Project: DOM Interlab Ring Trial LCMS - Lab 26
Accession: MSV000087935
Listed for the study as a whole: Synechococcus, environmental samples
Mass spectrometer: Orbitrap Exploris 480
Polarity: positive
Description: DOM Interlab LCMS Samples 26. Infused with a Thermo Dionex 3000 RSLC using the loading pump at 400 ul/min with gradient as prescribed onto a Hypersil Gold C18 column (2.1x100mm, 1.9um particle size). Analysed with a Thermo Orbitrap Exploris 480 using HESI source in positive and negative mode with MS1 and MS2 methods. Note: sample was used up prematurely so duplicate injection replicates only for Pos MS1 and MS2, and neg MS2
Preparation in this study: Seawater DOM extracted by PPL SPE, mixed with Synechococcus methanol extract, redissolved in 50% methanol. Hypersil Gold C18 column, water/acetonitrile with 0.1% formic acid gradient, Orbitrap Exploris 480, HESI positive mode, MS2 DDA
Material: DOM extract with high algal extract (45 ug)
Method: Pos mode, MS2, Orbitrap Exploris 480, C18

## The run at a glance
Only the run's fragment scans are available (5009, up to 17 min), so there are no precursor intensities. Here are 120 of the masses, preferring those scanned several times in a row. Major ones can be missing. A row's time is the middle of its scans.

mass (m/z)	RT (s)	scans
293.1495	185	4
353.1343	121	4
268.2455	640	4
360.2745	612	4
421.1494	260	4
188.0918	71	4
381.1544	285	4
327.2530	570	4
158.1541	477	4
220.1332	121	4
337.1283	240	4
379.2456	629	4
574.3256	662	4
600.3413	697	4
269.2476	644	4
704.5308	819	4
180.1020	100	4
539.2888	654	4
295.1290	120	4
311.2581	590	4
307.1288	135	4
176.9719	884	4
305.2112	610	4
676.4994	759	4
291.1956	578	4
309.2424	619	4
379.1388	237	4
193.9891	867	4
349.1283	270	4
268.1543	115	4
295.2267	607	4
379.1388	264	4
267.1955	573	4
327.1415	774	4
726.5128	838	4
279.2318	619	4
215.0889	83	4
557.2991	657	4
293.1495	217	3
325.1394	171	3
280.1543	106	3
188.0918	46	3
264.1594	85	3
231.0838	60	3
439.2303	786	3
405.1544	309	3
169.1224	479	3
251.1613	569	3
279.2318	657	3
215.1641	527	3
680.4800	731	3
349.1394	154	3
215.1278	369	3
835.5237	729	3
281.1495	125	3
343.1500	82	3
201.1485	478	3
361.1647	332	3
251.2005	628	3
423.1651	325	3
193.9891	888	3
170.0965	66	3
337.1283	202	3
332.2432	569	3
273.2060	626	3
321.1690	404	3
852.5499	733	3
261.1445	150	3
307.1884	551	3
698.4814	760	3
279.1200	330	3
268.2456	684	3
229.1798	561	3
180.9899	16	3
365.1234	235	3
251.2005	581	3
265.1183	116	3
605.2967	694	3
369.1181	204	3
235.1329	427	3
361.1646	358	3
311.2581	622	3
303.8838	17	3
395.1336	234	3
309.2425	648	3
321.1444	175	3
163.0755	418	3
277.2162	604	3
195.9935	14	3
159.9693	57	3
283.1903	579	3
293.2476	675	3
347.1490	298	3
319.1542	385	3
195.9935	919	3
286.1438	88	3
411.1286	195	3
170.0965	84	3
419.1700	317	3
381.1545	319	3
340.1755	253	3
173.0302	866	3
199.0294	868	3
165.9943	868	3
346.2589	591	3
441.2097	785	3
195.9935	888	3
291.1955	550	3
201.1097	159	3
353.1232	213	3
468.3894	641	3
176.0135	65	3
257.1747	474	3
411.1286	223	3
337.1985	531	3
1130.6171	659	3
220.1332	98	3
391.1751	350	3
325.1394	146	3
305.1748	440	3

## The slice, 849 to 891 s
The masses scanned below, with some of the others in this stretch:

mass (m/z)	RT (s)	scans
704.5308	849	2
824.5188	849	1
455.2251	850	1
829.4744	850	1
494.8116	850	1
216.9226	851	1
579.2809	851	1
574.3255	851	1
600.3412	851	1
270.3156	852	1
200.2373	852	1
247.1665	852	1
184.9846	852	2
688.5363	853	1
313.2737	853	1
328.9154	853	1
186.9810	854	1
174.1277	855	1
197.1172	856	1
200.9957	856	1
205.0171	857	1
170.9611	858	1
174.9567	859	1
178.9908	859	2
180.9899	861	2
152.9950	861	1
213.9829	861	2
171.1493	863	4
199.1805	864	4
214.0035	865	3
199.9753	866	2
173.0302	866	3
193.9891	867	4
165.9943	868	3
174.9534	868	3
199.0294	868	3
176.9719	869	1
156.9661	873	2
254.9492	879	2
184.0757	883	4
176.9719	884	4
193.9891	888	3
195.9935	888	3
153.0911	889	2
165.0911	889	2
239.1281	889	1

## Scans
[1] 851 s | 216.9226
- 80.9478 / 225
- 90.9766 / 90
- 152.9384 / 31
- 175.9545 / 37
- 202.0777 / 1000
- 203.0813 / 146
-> Probably not a sample metabolite as such: salt cluster ion, C2O2ClF3Na3+.

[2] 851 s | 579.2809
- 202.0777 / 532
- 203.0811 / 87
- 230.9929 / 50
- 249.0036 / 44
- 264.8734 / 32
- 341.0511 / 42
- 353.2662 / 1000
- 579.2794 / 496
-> Likely the lipid SQMG 16:0 (C25H48O11S, [M+Na]+).
Peak formulas, by exact mass:
579.2794 = precursor
353.2662 = C19H38NaO4+
341.0511 = C9H18NaO10S+

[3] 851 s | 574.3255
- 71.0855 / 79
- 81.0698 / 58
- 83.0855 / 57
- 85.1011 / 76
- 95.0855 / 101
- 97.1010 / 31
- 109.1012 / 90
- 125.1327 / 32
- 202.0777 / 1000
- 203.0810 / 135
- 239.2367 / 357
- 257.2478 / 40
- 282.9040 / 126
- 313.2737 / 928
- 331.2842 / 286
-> Comes out with scan 2, and the two masses fit one molecule, C25H48O11S, as [M+Na]+ there and [M+NH4]+ here. A weak lead: SQMG 16:0, C25H48O11S, [M+NH4]+.
Peak formulas, by exact mass:
331.2842 = C19H39O4+
313.2737 = C19H37O3+
257.2478 = C16H33O2+
239.2367 = C16H31O+
109.1012 = C8H13+
95.0855 = C7H11+
85.1011 = C6H13+
83.0855 = C6H11+
81.0698 = C6H9+
71.0855 = C5H11+

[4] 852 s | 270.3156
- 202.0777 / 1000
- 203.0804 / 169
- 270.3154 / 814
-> Tentative composition C18H40N+. Some main peaks are unassigned, so the spectrum may be mixed.

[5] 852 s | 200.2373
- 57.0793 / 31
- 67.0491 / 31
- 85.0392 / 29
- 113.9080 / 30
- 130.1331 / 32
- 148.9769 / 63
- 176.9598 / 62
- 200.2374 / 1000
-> Tentative composition C13H30N+.

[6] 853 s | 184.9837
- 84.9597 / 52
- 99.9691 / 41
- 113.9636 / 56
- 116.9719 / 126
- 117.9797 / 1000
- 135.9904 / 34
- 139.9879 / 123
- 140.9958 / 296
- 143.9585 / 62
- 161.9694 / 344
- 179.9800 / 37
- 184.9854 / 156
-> Likely inorganic or metal-containing ion.

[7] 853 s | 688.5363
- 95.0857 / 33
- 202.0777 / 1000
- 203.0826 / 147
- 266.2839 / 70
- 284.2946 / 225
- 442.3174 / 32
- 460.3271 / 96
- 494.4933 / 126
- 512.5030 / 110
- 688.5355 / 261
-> Tentatively alpha-glucuronyl ceramide, CCCCCCCCCCCCCCCC(O)C(COC1OC(C(=O)O)C(O)C(O)C1O)NC(=O)CCCCCCCCCCCCC or a related isomer (C38H73NO9, [M+H]+).
Structure candidates for C38H73NO9 [M+H]+, most likely first:
0.31 alpha-glucuronyl ceramide, CCCCCCCCCCCCCCCC(O)C(COC1OC(C(=O)O)C(O)C(O)C1O)NC(=O)CCCCCCCCCCCCC
0.05 CCCCCCCCCCCCCCCC(O)C(NC(=O)CCCCCCCCCCCCC)C(O)C1OC(C(=O)O)C(O)C(O)C1O
0.64 not listed
Peak formulas, by exact mass:
688.5355 = precursor
512.5030 = C32H66NO3+
494.4933 = C32H64NO2+
460.3271 = C24H46NO7+
284.2946 = C18H38NO+
266.2839 = C18H36N+

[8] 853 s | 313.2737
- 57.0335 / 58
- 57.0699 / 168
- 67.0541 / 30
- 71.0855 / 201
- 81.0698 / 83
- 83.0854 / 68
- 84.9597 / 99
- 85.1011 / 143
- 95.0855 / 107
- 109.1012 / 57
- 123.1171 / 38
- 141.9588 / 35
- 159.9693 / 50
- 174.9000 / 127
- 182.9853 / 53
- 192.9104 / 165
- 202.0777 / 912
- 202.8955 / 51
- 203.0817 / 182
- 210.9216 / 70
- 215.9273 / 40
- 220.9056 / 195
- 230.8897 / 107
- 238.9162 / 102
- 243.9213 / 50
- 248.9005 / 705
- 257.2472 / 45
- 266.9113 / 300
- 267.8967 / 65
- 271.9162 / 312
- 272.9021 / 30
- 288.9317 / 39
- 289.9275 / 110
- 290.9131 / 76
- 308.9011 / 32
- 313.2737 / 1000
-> Ion formula C19H37O3+; adduct and structure open. This scan alone may not settle the call. Some main peaks are unassigned, so the spectrum may be mixed.

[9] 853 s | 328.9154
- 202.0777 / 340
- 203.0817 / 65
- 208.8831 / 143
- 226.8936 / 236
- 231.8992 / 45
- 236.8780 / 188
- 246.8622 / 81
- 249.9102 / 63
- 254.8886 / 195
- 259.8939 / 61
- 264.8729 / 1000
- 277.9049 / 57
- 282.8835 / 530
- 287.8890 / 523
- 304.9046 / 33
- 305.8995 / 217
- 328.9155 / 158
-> Likely inorganic or metal-containing ion.

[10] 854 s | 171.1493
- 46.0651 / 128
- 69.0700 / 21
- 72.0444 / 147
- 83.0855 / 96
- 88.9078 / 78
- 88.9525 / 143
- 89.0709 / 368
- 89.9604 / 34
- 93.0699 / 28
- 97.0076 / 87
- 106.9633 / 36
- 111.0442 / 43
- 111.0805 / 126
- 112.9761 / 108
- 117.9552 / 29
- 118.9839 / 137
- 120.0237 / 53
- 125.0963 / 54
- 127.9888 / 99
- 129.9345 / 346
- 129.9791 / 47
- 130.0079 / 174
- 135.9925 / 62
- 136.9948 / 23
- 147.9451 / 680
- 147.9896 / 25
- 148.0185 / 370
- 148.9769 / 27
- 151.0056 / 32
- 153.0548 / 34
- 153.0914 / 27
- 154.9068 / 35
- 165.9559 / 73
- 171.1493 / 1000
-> Tentative composition C9H19N2O+.

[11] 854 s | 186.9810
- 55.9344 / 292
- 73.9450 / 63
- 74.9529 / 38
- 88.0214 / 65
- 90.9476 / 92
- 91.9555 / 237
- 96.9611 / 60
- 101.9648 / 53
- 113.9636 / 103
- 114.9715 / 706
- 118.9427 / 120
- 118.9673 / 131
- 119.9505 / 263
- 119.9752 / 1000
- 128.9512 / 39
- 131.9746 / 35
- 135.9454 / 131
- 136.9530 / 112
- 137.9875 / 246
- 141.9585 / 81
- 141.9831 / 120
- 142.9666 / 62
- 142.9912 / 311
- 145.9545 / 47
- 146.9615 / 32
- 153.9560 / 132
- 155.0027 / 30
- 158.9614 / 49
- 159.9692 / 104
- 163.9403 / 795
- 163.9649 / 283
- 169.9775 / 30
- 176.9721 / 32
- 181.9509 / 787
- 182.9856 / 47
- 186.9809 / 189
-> Likely inorganic or metal-containing ion.

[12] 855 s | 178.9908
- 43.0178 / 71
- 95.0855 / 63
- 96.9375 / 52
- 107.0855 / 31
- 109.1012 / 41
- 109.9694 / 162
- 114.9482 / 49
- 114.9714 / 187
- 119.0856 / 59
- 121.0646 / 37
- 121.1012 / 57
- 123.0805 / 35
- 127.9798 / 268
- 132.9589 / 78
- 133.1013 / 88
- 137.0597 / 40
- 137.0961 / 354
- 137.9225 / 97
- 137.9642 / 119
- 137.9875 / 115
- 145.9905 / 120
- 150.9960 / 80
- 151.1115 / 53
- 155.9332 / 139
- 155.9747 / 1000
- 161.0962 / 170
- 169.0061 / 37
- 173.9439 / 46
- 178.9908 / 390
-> Formula: undetermined. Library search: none.

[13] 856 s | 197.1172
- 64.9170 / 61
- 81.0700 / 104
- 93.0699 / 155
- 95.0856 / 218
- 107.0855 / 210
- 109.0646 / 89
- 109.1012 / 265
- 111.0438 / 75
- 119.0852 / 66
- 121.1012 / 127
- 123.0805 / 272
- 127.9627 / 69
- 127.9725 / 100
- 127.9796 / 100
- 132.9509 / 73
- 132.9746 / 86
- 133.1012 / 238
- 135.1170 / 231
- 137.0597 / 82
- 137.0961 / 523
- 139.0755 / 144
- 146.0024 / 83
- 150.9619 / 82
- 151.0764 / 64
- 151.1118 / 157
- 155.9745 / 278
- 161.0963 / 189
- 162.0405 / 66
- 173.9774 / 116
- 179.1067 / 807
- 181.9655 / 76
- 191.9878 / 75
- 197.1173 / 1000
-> Tentatively Loliolide, CC1(C)CC(O)CC2(C)OC(=O)C=C12 or a related isomer (C11H16O3, [M+H]+). Likely class: Benzofurans.
Structure candidates for C11H16O3 [M+H]+, most likely first:
0.34 Loliolide, CC1(C)CC(O)CC2(C)OC(=O)C=C12
0.66 not listed
Peak formulas, by exact mass:
197.1173 = precursor
179.1067 = C11H15O2+ loss of H2O
161.0963 = C11H13O+ loss of 2 H2O
151.1118 = C10H15O+ loss of CH2O2
139.0755 = C8H11O2+ loss of C3H6O
137.0961 = C9H13O+ loss of C2H4O2
137.0597 = C8H9O2+ loss of C3H8O
135.1170 = C10H15+ loss of CH2O3
133.1012 = C10H13+ loss of CH2O2 + H2O
119.0852 = C9H11+ loss of C2H6O3
111.0438 = C6H7O2+ loss of C5H10O
109.1012 = C8H13+ loss of C3H4O3
109.0646 = C7H9O+ loss of C4H8O2
107.0855 = C8H11+ loss of C3H6O3
95.0856 = C7H11+
93.0699 = C7H9+
81.0700 = C6H9+

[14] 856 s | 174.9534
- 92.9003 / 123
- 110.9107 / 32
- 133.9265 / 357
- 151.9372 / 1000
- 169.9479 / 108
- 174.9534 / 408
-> Likely inorganic or metal-containing ion.

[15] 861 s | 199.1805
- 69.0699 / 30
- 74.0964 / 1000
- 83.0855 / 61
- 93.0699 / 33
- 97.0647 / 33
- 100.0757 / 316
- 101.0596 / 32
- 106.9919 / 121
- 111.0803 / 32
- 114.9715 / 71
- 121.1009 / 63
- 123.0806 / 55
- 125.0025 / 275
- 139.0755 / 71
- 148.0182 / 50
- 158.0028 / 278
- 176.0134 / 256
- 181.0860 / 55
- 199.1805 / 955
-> Tentatively 3-cyclohexyl-1,1-diethylurea, CCN(CC)C(=O)NC1CCCCC1 or a related isomer (C11H22N2O, [M+H]+). Likely class: Organic carbonic acids and derivatives.
Structure candidates for C11H22N2O [M+H]+, most likely first:
0.32 3-cyclohexyl-1,1-diethylurea, CCN(CC)C(=O)NC1CCCCC1
0.68 not listed
Peak formulas, by exact mass:
199.1805 = precursor
100.0757 = C5H10NO+ loss of C6H13N
83.0855 = C6H11+
74.0964 = C4H12N+

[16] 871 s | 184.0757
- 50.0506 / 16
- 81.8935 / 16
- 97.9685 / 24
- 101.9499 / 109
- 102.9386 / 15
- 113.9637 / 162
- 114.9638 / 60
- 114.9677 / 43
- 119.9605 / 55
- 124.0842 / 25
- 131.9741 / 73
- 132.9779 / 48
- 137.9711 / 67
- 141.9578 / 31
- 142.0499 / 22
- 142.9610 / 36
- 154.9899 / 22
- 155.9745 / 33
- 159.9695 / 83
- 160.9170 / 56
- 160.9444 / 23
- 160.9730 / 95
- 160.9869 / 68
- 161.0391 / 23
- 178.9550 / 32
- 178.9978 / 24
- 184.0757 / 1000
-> Likely inorganic or metal-containing ion.

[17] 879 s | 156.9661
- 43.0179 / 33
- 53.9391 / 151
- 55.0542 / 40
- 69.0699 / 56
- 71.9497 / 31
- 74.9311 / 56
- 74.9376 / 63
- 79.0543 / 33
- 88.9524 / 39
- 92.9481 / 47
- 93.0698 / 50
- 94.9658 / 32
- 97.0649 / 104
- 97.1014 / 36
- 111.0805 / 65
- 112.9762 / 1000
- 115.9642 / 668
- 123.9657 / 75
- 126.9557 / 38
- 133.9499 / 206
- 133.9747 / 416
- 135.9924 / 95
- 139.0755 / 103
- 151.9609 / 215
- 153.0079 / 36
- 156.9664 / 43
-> Likely inorganic or metal-containing ion.

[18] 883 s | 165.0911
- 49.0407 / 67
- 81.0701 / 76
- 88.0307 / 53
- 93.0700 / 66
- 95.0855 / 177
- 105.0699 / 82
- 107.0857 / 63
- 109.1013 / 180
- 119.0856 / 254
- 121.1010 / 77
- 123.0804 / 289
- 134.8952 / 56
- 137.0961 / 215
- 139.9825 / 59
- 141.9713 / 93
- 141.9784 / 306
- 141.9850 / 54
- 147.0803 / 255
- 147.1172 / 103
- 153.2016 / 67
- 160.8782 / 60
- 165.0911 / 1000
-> Ion formula C10H13O2+; adduct and structure open.
Peak formulas, by exact mass:
165.0911 = precursor
147.0803 = C10H11O+ loss of H2O
137.0961 = C9H13O+ loss of CO
119.0856 = C9H11+ loss of CH2O2
109.1013 = C8H13+ loss of C2O2
107.0857 = C8H11+ loss of C2H2O2
105.0699 = C8H9+ loss of C2H4O2
95.0855 = C7H11+ loss of C3H2O2
93.0700 = C7H9+ loss of C3H4O2
88.0307 = C7H4+•
81.0701 = C6H9+ loss of C4H4O2

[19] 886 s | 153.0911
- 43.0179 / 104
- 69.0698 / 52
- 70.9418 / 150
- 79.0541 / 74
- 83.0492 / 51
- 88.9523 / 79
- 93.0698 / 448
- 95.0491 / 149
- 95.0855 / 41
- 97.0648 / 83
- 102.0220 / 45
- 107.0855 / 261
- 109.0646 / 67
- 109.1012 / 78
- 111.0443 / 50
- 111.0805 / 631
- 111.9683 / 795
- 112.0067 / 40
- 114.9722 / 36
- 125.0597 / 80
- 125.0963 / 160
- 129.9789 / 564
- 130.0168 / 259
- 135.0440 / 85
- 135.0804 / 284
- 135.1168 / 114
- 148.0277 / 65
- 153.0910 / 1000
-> Ion formula C9H13O2+; adduct and structure open.
Peak formulas, by exact mass:
153.0910 = precursor
135.0804 = C9H11O+ loss of H2O
125.0963 = C8H13O+ loss of CO
125.0597 = C7H9O2+ loss of C2H4
111.0805 = C7H11O+ loss of C2H2O
111.0443 = C6H7O2+ loss of C3H6
109.1012 = C8H13+ loss of CO2
109.0646 = C7H9O+ loss of C2H4O
107.0855 = C8H11+ loss of CH2O2
97.0648 = C6H9O+ loss of C3H4O
95.0855 = C7H11+ loss of C2H2O2
95.0491 = C6H7O+ loss of C3H6O
93.0698 = C7H9+ loss of C2H4O2
83.0492 = C5H7O+ loss of C4H6O
79.0541 = C6H7+ loss of C3H6O2
69.0698 = C5H9+ loss of C4H4O2
43.0179 = C2H3O+

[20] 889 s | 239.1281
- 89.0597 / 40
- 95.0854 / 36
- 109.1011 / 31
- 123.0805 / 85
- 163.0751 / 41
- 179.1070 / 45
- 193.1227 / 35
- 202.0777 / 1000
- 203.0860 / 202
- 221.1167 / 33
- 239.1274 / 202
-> Tentative composition C13H19O4+. This spectrum alone may not be enough to confirm it. Some main peaks are unassigned, so the spectrum may be mixed.

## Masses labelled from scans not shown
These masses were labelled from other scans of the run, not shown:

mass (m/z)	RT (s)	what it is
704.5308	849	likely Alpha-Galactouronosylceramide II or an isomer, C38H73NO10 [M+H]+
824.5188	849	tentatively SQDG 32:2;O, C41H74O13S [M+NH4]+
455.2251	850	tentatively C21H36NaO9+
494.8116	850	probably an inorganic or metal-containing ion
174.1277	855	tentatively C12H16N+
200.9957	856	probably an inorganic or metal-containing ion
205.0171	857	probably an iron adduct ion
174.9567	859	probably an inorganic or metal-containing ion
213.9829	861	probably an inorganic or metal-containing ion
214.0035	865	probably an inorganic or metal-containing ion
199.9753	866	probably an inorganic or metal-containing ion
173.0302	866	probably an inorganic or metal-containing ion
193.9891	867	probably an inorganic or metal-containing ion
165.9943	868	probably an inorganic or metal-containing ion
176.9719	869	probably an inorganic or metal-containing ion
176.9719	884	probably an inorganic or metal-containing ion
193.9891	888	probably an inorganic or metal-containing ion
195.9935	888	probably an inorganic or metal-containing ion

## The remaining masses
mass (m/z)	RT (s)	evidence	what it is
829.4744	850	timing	probably [M+Na]+ of the molecule that gives 824.5188 (tentatively SQDG 32:2;O)
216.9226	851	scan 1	probably a salt cluster ion
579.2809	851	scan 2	likely SQMG 16:0, C25H48O11S [M+Na]+
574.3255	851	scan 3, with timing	probably [M+NH4]+ of the molecule that gives 579.2809 (likely SQMG 16:0)
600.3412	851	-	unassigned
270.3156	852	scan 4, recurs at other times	tentatively C18H40N+ (the spectrum may be mixed) (perhaps background, or a peak's tail)
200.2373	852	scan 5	tentatively C13H30N+
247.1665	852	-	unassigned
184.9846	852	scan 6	probably an inorganic or metal-containing ion
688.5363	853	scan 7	tentatively alpha-glucuronyl ceramide or an isomer, C38H73NO9 [M+H]+
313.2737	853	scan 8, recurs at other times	probably C19H37O3+ (the spectrum may be mixed) (perhaps background, or a peak's tail)
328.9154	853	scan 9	probably an inorganic or metal-containing ion
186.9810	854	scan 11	probably an inorganic or metal-containing ion
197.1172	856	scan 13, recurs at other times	tentatively Loliolide or an isomer, C11H16O3 [M+H]+ (perhaps background, or a peak's tail)
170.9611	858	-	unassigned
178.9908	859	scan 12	unassigned
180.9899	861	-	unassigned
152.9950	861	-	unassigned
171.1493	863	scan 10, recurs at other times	tentatively C9H19N2O+ (perhaps background, or a peak's tail)
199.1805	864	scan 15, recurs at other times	tentatively 3-cyclohexyl-1,1-diethylurea or an isomer, C11H22N2O [M+H]+ (perhaps background, or a peak's tail)
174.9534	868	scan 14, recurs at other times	probably an inorganic or metal-containing ion (perhaps background, or a peak's tail)
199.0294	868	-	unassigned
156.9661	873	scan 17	probably an inorganic or metal-containing ion
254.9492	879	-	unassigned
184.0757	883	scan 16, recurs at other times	probably an inorganic or metal-containing ion (perhaps background, or a peak's tail)
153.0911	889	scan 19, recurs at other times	C9H13O2+ (perhaps background, or a peak's tail)
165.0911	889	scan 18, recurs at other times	C10H13O2+ (perhaps background, or a peak's tail)
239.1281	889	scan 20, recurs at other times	tentatively C13H19O4+ (the spectrum may be mixed) (perhaps background, or a peak's tail)

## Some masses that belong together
- At 849 s, 2 masses probably come from one molecule, tentatively SQDG 32:2;O (C41H74O13S): 824.5188 [M+NH4]+ and 829.4744 [M+Na]+.
- At 851 s, 2 masses probably come from one molecule, likely SQMG 16:0 (C25H48O11S): 579.2809 [M+Na]+ and 574.3255 [M+NH4]+.